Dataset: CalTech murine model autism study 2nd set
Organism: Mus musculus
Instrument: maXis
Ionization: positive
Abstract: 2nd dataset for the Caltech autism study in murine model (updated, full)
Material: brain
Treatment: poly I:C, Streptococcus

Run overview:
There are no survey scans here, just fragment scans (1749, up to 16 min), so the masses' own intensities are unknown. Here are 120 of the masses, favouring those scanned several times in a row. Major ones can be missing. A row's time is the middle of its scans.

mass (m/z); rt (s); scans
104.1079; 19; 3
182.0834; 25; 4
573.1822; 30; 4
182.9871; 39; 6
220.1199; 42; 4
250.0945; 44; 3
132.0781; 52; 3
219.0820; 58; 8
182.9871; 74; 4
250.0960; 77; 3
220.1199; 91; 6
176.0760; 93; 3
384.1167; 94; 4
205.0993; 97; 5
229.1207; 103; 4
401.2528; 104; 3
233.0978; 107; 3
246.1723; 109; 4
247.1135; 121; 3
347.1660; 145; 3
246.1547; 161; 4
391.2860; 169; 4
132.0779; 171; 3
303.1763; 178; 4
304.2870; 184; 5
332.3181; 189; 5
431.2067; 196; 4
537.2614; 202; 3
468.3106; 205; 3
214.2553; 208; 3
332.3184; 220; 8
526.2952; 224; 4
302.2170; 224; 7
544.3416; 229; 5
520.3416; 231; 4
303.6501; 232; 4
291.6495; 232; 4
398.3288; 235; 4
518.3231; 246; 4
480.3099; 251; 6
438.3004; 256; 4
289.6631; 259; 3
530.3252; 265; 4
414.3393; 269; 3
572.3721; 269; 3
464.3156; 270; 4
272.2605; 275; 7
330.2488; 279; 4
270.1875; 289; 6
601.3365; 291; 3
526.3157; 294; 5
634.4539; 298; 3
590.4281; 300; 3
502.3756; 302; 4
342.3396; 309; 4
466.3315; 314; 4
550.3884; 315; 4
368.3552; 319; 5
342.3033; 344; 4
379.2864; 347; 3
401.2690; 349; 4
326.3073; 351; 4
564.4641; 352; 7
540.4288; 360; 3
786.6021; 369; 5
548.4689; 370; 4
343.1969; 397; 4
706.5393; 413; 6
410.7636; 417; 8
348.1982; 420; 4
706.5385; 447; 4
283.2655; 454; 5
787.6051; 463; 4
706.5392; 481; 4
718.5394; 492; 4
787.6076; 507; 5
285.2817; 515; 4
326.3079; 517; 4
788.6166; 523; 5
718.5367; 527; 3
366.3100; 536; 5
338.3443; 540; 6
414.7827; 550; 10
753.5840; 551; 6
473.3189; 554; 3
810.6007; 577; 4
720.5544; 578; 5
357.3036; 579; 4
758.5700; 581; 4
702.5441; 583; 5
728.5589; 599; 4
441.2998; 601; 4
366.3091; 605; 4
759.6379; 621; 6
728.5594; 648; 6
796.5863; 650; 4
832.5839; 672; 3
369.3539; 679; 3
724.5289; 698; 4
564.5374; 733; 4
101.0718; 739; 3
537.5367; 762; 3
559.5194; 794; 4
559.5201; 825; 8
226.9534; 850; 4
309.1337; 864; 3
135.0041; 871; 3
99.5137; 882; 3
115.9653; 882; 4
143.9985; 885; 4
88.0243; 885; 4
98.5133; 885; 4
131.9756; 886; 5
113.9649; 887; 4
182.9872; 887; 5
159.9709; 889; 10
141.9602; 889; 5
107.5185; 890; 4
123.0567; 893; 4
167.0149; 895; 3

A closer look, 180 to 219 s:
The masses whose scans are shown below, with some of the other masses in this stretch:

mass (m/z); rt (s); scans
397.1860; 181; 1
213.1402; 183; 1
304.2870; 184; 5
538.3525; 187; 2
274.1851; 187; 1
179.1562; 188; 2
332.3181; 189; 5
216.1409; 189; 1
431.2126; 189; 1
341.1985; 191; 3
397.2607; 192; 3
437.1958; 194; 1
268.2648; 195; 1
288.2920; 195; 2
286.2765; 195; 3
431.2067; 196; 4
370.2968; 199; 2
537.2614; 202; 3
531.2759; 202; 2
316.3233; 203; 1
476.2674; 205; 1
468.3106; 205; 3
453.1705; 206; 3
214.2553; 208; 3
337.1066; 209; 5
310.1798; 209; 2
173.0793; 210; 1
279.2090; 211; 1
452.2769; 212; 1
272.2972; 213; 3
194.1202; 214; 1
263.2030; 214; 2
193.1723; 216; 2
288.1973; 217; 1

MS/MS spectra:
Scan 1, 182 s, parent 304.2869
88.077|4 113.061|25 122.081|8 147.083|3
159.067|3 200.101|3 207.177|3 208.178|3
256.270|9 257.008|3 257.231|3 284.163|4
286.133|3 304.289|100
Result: Best ion formula, uncertain: C17H38NO3+.

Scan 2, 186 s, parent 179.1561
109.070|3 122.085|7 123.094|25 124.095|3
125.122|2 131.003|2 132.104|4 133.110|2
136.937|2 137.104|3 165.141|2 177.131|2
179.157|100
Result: Best ion formula, uncertain: C11H19N2+. This spectrum alone may not be enough to confirm it. (p = 0.78).
Possible structures for C11H18N2 [M+H]+ (probability):
- 0.11 Cc1cnc(C)c(CCC(C)C)n1
- 0.04 2,5-Dimethyl-3-(2-methylbutyl)pyrazine, CCC(C)Cc1nc(C)cnc1C
- 0.03 3,5-dimethyl-2-(3-methylbutyl)pyrazine, Cc1cnc(CCC(C)C)c(C)n1
- 0.03 2,3-dimethyl-5-(2-methylbutyl)pyrazine, CCC(C)Cc1cnc(C)c(C)n1
- 0.79 other
Assigned peaks:
- 122.085 C7H10N2+•
- 123.094 C7H11N2+
- 165.141 C10H17N2+
- 179.157 C11H19N2+ precursor

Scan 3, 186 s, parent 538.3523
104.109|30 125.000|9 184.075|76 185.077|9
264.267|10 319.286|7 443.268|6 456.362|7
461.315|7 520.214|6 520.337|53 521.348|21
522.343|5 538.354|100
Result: A weak lead: LPC 18:1;O, C26H52NO8P, [M+H]+. (p = 0.64).
Assigned peaks:
- 104.109 C5H14NO+
- 125.000 C2H6O4P+
- 184.075 C5H15NO4P+
- 319.286 C18H39O4+
- 538.354 C26H53NO8P+ precursor

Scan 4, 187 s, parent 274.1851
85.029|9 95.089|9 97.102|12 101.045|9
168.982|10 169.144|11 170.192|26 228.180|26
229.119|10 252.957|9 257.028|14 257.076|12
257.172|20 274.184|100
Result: Best ion formula, uncertain: C14H28NO2S+.

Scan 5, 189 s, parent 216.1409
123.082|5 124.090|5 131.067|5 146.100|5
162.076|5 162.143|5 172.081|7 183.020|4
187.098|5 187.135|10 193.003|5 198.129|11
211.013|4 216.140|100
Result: Best ion formula, uncertain: C14H18NO+. This scan alone may not settle the call.

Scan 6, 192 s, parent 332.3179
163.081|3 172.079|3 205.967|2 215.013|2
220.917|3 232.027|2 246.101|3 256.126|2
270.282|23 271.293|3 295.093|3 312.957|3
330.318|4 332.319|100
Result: Best ion formula, uncertain: C19H42NO3+.

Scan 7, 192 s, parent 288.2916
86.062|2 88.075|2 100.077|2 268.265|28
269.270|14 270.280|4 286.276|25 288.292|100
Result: Ion formula C17H38NO2+; adduct and structure open.

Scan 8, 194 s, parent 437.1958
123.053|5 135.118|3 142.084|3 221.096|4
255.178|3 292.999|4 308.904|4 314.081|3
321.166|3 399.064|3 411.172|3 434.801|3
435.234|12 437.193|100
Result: Small ions: 135.118 C10H15+.

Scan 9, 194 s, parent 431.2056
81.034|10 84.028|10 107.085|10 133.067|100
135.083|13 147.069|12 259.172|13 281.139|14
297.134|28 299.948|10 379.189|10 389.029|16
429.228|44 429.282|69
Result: Best ion formula, uncertain: C24H31O7+. This scan alone may not settle the call. (p = 0.76).
Assigned peaks:
- 81.034 C5H5O+
- 107.085 C8H11+
- 133.067 C9H9O+
- 259.172 C17H23O2+
- 281.139 C15H21O5+
- 297.134 C15H21O6+

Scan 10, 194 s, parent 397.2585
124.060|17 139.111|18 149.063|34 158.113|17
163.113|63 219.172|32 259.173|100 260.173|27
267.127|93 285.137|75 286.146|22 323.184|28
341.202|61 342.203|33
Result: Ion formula C22H37O6+; adduct and structure open. This scan alone may not settle the call. Much of the strong signal is not assigned to this ion.

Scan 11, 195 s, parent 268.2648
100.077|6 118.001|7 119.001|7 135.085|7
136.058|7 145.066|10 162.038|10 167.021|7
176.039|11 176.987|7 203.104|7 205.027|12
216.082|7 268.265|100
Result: Ion formula C17H34NO+; adduct and structure open. This ion alone may not settle the call.

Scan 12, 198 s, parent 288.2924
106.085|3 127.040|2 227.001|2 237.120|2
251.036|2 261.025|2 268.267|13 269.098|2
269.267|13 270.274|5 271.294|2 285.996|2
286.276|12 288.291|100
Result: Ion formula C17H38NO2+; adduct and structure open. This scan alone may not settle the call.

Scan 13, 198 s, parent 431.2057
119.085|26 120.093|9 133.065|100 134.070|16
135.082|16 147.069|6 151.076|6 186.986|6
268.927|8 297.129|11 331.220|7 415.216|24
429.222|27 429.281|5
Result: Best ion formula, uncertain: C24H31O7+. This scan alone may not settle the call. (p = 0.76).
Assigned peaks:
- 119.085 C9H11+
- 133.065 C9H9O+
- 135.082 C9H11O+
- 151.076 C9H11O2+
- 297.129 C22H17O+

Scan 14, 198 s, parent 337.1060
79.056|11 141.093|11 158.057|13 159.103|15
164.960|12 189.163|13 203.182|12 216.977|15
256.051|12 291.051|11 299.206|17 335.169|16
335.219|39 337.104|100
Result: Small ions: 141.093 C8H13O2+, 79.056 C6H7+.

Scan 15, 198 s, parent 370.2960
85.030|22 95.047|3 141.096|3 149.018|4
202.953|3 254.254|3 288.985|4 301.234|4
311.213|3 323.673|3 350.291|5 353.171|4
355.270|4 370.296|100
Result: Best ion formula, uncertain: C21H40NO4+.

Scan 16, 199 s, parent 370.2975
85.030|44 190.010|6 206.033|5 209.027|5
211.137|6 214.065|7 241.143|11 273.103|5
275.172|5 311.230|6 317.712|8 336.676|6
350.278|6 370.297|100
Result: Best ion formula, uncertain: C21H40NO4+.

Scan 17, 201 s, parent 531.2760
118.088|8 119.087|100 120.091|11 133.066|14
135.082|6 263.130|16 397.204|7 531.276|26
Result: Small ions: 135.082 C9H11O+, 119.087 C9H11+, 118.088 C5H12NO2+.

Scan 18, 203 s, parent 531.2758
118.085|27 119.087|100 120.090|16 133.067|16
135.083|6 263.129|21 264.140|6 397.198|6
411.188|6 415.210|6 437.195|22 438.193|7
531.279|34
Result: Small ions: 135.083 C9H11O+, 119.087 C9H11+.

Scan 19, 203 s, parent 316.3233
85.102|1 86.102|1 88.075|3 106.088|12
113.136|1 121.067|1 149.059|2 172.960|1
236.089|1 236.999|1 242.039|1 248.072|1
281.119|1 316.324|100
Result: Small ions: 106.088 C4H12NO2+, 85.102 C6H13+. Formula candidates: C19H42NO2+ 0.12.

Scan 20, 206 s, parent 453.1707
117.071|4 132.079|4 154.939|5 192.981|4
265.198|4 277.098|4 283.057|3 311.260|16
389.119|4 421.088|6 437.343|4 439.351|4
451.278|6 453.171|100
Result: Small ions: 117.071 C9H9+.

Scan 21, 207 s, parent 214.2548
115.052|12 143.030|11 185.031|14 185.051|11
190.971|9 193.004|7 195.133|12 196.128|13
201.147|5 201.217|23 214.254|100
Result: Best ion formula, uncertain: C14H32N+. This scan alone may not settle the call.

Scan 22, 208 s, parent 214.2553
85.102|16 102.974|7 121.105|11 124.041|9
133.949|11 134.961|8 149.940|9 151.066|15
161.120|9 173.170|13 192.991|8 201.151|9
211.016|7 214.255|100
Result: Best ion formula, uncertain: C14H32N+. This scan alone may not settle the call.

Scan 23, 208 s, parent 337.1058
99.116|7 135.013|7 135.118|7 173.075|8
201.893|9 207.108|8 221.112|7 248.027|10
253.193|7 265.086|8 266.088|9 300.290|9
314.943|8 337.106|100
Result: Ion formula C18H18NaO5+; adduct and structure open. This ion alone may not settle the call.

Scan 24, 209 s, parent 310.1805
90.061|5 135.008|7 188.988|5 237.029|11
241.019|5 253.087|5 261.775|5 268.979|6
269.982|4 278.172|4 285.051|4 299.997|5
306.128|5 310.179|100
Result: Best ion formula, uncertain: C18H25NNaO2+. This ion alone may not settle the call.

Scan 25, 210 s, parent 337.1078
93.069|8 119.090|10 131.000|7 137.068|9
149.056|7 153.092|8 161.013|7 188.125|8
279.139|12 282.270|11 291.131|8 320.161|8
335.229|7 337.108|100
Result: Best ion formula, uncertain: C18H18NaO5+. This ion alone may not settle the call.

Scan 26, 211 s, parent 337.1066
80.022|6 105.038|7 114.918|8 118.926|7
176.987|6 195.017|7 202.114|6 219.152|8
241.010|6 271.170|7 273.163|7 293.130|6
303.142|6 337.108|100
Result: Ion formula C18H18NaO5+; adduct and structure open. This ion alone may not settle the call.

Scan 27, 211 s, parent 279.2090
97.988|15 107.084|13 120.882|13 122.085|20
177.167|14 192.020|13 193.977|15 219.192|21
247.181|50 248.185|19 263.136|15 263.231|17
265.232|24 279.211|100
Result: No confident match or formula.

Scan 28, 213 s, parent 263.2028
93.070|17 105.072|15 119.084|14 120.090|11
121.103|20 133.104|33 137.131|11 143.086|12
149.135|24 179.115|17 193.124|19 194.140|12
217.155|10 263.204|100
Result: Ion formula C17H27O2+; adduct and structure open.

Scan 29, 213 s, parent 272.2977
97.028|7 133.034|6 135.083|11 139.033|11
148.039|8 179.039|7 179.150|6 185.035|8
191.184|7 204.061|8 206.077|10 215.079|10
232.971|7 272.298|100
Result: Best ion formula, uncertain: C17H38NO+. This scan alone may not settle the call.

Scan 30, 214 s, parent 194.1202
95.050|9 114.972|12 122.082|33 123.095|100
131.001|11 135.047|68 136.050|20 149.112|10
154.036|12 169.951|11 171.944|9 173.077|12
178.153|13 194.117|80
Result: Mass differences fit C3H9N to 135.047.

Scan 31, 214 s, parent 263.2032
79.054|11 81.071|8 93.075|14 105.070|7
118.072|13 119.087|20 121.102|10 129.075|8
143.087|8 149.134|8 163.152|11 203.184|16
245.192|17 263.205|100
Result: Best ion formula, uncertain: C17H27O2+.

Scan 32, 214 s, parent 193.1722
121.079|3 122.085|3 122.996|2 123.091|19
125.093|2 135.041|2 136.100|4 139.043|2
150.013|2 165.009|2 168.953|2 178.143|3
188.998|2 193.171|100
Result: Best ion formula, uncertain: C12H21N2+.

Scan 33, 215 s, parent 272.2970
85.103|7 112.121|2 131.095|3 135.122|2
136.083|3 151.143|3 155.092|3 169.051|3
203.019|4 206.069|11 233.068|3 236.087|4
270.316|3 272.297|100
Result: Best ion formula, uncertain: C17H38NO+. This scan alone may not settle the call.

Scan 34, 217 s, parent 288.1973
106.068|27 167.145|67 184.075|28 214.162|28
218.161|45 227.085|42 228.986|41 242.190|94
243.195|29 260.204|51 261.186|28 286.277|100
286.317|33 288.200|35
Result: Best ion formula, uncertain: C18H26NO2+.

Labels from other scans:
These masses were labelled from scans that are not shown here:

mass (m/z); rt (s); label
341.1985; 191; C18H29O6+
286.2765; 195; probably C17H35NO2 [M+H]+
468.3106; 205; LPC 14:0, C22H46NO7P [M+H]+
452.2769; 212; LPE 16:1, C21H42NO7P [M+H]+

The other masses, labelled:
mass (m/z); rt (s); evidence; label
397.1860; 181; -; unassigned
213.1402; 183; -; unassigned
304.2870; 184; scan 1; tentatively C17H38NO3+
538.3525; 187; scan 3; tentatively LPC 18:1;O, C26H52NO8P [M+H]+
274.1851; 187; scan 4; tentatively C14H28NO2S+
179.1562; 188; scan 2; tentatively C11H19N2+
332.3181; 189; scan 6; tentatively C19H42NO3+
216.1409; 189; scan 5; tentatively C14H18NO+
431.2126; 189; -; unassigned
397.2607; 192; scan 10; probably C22H37O6+ (the spectrum may be mixed)
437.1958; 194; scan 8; unassigned
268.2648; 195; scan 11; probably C17H34NO+
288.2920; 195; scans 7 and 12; probably C17H38NO2+
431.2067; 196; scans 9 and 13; tentatively C24H31O7+
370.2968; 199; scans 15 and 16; tentatively C21H40NO4+
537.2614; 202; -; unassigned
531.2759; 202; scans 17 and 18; unassigned
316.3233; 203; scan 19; unassigned
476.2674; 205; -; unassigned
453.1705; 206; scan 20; unassigned
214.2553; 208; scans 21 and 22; tentatively C14H32N+
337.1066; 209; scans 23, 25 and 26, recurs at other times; probably C18H18NaO5+ (perhaps background, or a peak's tail)
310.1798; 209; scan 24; tentatively C18H25NNaO2+
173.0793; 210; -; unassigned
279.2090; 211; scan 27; unassigned
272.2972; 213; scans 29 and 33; tentatively C17H38NO+
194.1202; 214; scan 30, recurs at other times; unassigned (perhaps background, or a peak's tail)
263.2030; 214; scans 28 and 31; probably C17H27O2+
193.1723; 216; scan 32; tentatively C12H21N2+
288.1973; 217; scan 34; tentatively C18H26NO2+